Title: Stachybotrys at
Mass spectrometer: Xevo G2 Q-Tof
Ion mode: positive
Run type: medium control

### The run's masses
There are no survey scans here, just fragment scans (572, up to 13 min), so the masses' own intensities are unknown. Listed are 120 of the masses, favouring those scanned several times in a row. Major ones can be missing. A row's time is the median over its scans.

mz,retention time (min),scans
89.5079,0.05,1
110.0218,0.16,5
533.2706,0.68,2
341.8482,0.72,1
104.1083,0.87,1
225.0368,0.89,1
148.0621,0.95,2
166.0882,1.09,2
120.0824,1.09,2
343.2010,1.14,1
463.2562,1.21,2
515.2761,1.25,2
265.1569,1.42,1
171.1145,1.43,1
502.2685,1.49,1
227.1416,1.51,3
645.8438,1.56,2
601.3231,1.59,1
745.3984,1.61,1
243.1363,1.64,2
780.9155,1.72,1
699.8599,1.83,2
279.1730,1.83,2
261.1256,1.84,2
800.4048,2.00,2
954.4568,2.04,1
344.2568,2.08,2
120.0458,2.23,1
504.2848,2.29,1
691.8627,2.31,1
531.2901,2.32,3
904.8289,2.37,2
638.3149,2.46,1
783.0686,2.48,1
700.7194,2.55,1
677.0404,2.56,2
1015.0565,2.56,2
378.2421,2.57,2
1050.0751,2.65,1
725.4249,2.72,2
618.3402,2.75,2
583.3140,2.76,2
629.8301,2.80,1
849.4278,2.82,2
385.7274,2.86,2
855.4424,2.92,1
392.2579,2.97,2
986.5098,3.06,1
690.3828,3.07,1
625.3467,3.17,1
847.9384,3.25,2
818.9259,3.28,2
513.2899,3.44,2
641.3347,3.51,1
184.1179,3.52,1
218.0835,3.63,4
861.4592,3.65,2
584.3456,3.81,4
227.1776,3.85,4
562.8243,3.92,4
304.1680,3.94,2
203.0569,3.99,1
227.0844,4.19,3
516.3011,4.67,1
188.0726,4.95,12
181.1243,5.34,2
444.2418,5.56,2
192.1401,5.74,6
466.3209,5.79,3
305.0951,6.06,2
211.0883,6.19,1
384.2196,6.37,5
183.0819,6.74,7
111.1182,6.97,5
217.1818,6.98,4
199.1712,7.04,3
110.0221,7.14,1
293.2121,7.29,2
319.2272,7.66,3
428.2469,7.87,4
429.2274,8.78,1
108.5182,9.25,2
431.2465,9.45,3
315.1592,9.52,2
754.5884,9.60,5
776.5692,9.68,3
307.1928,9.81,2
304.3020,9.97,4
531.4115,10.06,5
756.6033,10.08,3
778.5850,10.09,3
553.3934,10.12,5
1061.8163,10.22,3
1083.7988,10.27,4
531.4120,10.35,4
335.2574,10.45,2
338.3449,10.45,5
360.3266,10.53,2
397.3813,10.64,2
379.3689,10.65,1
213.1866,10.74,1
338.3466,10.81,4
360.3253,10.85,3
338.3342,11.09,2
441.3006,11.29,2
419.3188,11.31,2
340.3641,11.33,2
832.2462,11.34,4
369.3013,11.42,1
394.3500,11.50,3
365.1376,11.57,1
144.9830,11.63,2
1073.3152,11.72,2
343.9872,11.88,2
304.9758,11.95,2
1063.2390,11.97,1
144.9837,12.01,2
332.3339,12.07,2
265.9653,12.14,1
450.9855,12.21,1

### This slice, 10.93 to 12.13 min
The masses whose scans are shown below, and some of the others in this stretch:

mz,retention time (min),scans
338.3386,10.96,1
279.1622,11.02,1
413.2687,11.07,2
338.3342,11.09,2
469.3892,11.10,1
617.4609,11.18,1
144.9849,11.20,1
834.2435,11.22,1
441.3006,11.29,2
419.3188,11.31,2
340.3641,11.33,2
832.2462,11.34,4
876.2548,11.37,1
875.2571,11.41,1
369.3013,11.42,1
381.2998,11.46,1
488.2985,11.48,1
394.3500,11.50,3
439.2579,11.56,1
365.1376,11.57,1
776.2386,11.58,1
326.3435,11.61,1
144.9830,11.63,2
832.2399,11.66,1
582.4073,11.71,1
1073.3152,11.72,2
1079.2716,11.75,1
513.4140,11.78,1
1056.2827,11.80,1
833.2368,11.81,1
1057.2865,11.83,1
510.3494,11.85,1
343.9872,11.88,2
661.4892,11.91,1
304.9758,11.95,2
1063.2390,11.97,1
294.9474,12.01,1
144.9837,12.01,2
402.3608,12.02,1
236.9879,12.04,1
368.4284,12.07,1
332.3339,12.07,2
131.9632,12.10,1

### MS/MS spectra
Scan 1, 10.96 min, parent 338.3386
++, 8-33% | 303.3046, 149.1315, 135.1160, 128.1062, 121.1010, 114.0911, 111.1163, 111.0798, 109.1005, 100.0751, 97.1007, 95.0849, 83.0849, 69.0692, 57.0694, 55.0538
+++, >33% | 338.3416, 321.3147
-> Small ions: 135.1160 C10H15+, 121.1010 C9H13+, 111.1163 C8H15+, 109.1005 C8H13+, 97.1007 C7H13+, 95.0849 C7H11+, 83.0849 C6H11+, 69.0692 C5H9+, 57.0694 C4H9+, 55.0538 C4H7+.

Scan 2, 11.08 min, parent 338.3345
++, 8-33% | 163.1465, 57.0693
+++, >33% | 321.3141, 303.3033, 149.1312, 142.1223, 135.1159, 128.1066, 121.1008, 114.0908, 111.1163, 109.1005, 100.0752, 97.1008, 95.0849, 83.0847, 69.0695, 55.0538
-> Small ions: 135.1159 C10H15+, 121.1008 C9H13+, 111.1163 C8H15+, 109.1005 C8H13+, 97.1008 C7H13+, 95.0849 C7H11+, 83.0847 C6H11+, 69.0695 C5H9+, 57.0693 C4H9+, 55.0538 C4H7+.

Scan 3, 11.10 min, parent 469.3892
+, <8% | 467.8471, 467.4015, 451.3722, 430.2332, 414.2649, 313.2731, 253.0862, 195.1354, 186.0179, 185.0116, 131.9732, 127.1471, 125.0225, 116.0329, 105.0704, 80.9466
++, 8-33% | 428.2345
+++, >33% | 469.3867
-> Losses from the precursor: H2O to 451.3722. Small ions: 127.1471 C9H19+, 116.0329 C4H6NO3+, 105.0704 C8H9+.

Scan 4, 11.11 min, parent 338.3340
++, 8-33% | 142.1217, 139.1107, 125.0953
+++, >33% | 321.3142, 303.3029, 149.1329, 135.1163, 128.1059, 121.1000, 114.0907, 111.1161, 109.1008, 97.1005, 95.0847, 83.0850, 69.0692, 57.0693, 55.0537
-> Small ions: 135.1163 C10H15+, 121.1000 C9H13+, 111.1161 C8H15+, 109.1008 C8H13+, 97.1005 C7H13+, 95.0847 C7H11+, 83.0850 C6H11+, 69.0692 C5H9+, 57.0693 C4H9+, 55.0537 C4H7+.

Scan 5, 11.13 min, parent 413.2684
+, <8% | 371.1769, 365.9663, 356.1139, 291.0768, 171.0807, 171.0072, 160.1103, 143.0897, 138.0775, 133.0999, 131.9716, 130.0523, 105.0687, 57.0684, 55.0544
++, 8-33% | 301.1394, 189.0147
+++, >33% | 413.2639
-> Small ions: 55.0544 C4H7+.

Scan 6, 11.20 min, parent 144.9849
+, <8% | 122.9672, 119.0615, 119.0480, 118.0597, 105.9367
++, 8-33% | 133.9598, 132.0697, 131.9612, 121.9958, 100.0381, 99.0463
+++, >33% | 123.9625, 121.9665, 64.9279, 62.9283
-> Likely inorganic or metal-containing ion.

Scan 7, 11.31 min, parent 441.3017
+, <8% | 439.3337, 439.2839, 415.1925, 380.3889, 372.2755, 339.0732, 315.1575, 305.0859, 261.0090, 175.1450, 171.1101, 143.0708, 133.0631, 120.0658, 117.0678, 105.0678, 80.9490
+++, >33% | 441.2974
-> Best ion formula, uncertain: C26H42NaO4+. This ion alone may not settle the call.

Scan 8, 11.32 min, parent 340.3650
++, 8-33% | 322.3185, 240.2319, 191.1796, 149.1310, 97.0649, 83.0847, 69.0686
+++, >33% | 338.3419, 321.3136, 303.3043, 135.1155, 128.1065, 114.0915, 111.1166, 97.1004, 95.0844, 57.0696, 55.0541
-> Small ions: 114.0915 C6H12NO+, 111.1166 C8H15+, 97.1004 C7H13+, 97.0649 C6H9O+, 83.0847 C6H11+, 69.0686 C5H9+, 57.0696 C4H9+, 55.0541 C4H7+.

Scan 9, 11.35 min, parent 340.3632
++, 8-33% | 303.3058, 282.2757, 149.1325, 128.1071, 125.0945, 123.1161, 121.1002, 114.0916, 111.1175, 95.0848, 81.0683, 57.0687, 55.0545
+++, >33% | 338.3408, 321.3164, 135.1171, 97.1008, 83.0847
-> Small ions: 135.1171 C10H15+, 128.1071 C7H14NO+, 123.1161 C9H15+, 121.1002 C9H13+, 114.0916 C6H12NO+, 97.1008 C7H13+, 95.0848 C7H11+, 83.0847 C6H11+, 57.0687 C4H9+, 55.0545 C4H7+.

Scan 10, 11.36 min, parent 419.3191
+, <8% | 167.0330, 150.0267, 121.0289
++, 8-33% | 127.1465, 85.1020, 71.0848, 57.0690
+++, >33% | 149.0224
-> Candidate ion formulas, none certain: C26H43O4+ 0.71. If right, neutral C26H42O4, [M+H]+. If C26H43O4+: assigned ions: 167.0330 C8H7O4+, 149.0224 C8H5O3+, 121.0289 C7H5O2+, 71.0848 C5H11+, 57.0690 C4H9+. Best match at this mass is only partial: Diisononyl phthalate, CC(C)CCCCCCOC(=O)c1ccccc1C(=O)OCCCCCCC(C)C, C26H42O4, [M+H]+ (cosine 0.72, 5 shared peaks).

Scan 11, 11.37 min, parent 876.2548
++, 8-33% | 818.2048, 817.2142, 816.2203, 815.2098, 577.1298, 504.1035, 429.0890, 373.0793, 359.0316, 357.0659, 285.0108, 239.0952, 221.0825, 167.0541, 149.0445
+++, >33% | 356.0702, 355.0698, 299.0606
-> Likely siloxane background ion.

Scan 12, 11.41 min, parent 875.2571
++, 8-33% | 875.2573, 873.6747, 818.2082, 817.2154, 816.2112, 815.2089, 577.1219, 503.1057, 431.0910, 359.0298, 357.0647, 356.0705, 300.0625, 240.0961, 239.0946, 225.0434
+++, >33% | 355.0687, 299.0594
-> Likely siloxane background ion.

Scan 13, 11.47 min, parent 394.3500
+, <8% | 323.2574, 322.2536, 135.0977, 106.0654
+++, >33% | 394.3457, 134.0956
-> Tentatively DODPA, CC(C)(C)CC(C)(C)c1ccc(Nc2ccc(C(C)(C)CC(C)(C)C)cc2)cc1 (C28H43N, [M+H]+). Likely class: Benzene and substituted derivatives.
Chance of each structure for C28H43N [M+H]+: DODPA, CC(C)(C)CC(C)(C)c1ccc(Nc2ccc(C(C)(C)CC(C)(C)C)cc2)cc1: 70%; CCCCCC(C)(C)c1ccc(Nc2ccc(C(C)(C)CCCCC)cc2)cc1: 12%; CCC(C)(C)C(C)(C)c1ccc(Nc2ccc(C(C)(C)C(C)(C)CC)cc2)cc1: 4%; something else: 14%
Assigned peaks: 134.0956: C9H12N+; 322.2536: C23H32N+ (C5H12 lost); 394.3457: C28H44N+ precursor

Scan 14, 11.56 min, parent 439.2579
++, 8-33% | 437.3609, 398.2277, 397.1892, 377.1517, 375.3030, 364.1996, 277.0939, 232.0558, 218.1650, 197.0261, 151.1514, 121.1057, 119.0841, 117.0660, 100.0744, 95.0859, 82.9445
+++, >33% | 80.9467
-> Small ions: 95.0859 C7H11+.

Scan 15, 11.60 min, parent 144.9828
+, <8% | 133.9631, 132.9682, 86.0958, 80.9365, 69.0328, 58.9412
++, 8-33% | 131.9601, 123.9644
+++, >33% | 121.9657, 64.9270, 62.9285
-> Likely inorganic or metal-containing ion.

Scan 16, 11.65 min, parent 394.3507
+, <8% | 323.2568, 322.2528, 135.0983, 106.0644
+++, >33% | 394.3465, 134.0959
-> [M+H]+ of C28H43N, probably DODPA, CC(C)(C)CC(C)(C)c1ccc(Nc2ccc(C(C)(C)CC(C)(C)C)cc2)cc1. Likely class: Benzene and substituted derivatives.
Chance of each structure for C28H43N [M+H]+: DODPA, CC(C)(C)CC(C)(C)c1ccc(Nc2ccc(C(C)(C)CC(C)(C)C)cc2)cc1: 70%; CCCCCC(C)(C)c1ccc(Nc2ccc(C(C)(C)CCCCC)cc2)cc1: 12%; CCC(C)(C)C(C)(C)c1ccc(Nc2ccc(C(C)(C)C(C)(C)CC)cc2)cc1: 4%; something else: 14%
Assigned peaks: 106.0644: C7H8N+; 134.0959: C9H12N+; 322.2528: C23H32N+ from *C(C)(C)c1ccc(Nc2ccc(C(C)(C)CC(C)(C)C)cc2)cc1; 394.3465: C28H44N+ precursor

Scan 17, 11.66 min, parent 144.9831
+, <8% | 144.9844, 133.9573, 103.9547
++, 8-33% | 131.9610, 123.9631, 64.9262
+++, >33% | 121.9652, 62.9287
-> Likely inorganic or metal-containing ion.

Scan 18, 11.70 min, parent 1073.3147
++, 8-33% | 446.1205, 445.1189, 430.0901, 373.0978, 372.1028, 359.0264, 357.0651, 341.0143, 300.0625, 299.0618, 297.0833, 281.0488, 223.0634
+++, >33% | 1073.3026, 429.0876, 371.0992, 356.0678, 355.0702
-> Likely siloxane background ion.

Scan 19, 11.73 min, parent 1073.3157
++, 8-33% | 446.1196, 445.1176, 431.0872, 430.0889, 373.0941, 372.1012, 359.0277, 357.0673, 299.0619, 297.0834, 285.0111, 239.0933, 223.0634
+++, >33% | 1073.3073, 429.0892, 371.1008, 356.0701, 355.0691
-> Likely siloxane background ion.

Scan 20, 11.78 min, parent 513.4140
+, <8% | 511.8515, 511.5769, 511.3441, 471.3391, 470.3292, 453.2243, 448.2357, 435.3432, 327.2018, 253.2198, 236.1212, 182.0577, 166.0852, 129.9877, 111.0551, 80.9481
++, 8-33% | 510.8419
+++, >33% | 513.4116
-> Small ions: 111.0551 C5H7N2O+.

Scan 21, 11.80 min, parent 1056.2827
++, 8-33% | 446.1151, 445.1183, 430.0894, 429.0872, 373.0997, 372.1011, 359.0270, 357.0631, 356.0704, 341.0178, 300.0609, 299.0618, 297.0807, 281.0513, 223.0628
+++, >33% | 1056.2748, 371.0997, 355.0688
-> Likely siloxane background ion.

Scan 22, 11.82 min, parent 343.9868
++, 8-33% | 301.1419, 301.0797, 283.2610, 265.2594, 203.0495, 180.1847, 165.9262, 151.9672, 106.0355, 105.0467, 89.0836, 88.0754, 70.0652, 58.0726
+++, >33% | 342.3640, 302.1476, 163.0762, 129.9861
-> Small ions: 88.0754 C4H10NO+, 70.0652 C4H8N+.

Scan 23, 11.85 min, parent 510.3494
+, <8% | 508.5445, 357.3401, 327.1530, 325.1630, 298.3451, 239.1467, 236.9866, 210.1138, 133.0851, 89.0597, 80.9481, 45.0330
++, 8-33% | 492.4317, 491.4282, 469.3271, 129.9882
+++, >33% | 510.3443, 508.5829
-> Small ions: 89.0597 C4H9O2+, 45.0330 C2H5O+. Commonly read as 89.0597 (polyethylene glycol unit), though other structures fit.

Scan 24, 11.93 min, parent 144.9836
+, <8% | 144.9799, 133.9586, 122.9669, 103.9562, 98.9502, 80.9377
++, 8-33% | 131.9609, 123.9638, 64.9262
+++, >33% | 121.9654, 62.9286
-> Likely inorganic or metal-containing ion.

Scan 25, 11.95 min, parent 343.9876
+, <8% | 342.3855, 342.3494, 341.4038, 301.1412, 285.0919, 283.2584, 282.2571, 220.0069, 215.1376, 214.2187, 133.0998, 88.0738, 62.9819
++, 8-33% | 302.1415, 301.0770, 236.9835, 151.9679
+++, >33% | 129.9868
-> Likely inorganic or metal-containing ion. A better scan would help confirm this.

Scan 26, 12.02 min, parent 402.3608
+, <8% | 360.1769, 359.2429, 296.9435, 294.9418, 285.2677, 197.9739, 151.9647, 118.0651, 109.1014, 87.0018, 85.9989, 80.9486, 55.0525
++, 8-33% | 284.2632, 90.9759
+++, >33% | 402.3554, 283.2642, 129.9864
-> Best ion formula, uncertain: C23H48NO4+.

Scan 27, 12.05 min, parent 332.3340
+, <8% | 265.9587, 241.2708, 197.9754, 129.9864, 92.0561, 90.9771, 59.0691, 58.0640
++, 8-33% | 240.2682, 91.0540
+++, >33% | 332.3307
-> Benzyl-dimethyl-tetradecylammonium, CCCCCCCCCCCCCC[N+](C)(C)Cc1ccccc1 or a close isomer (C23H42N, [M]+). Likely class: Benzene and substituted derivatives.
Assigned peaks: 58.0640: C3H8N+; 91.0540: C7H7+; 240.2682: C16H34N+ (C7H8 lost)

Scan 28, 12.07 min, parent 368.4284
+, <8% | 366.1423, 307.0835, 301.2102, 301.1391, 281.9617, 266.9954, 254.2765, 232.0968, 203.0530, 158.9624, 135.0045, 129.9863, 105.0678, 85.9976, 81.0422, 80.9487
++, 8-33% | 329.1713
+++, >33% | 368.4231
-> Best ion formula, uncertain: C25H54N+.

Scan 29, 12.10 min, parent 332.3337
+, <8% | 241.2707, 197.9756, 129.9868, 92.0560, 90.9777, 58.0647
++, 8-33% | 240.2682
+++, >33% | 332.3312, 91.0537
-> Likely Benzyl-dimethyl-tetradecylammonium, CCCCCCCCCCCCCC[N+](C)(C)Cc1ccccc1 or a close isomer (C23H42N, [M]+). Likely class: Benzene and substituted derivatives. A better scan would help confirm this.
Assigned peaks: 58.0647: C3H8N+; 91.0537: C7H7+; 240.2682: C16H34N+ (C7H8 lost); 332.3312: C23H42N+ precursor

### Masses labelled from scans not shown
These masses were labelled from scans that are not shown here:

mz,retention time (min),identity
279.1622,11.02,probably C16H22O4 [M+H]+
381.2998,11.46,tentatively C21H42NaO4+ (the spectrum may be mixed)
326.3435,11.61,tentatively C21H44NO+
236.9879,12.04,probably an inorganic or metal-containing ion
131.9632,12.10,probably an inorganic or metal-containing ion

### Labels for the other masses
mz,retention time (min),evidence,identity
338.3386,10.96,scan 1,not assigned
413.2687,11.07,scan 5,not assigned
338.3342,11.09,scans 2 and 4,not assigned
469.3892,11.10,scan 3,not assigned
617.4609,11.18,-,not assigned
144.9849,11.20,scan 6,probably an inorganic or metal-containing ion
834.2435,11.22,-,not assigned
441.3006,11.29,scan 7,tentatively C26H42NaO4+
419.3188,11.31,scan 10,not assigned
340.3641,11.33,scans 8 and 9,not assigned
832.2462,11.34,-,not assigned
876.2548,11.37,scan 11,probably a siloxane background ion
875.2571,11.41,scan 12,probably a siloxane background ion
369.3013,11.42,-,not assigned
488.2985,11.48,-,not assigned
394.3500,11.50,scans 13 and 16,"likely DODPA, C28H43N [M+H]+, usually a lab contaminant"
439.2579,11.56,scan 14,not assigned
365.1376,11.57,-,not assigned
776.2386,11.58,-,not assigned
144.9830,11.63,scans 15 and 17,probably an inorganic or metal-containing ion
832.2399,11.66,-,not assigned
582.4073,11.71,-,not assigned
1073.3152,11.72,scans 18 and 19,probably a siloxane background ion
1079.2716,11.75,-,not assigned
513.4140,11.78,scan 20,not assigned
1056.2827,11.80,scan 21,probably a siloxane background ion
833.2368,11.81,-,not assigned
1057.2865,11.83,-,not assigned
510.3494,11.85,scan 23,not assigned
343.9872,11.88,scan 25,probably an inorganic or metal-containing ion
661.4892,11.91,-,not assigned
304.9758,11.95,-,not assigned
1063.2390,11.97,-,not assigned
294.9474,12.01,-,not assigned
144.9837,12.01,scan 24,probably an inorganic or metal-containing ion
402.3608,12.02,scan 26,tentatively C23H48NO4+
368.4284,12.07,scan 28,tentatively C25H54N+
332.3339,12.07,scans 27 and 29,"Benzyl-dimethyl-tetradecylammonium or an isomer, C23H42N [M]+, usually a lab contaminant"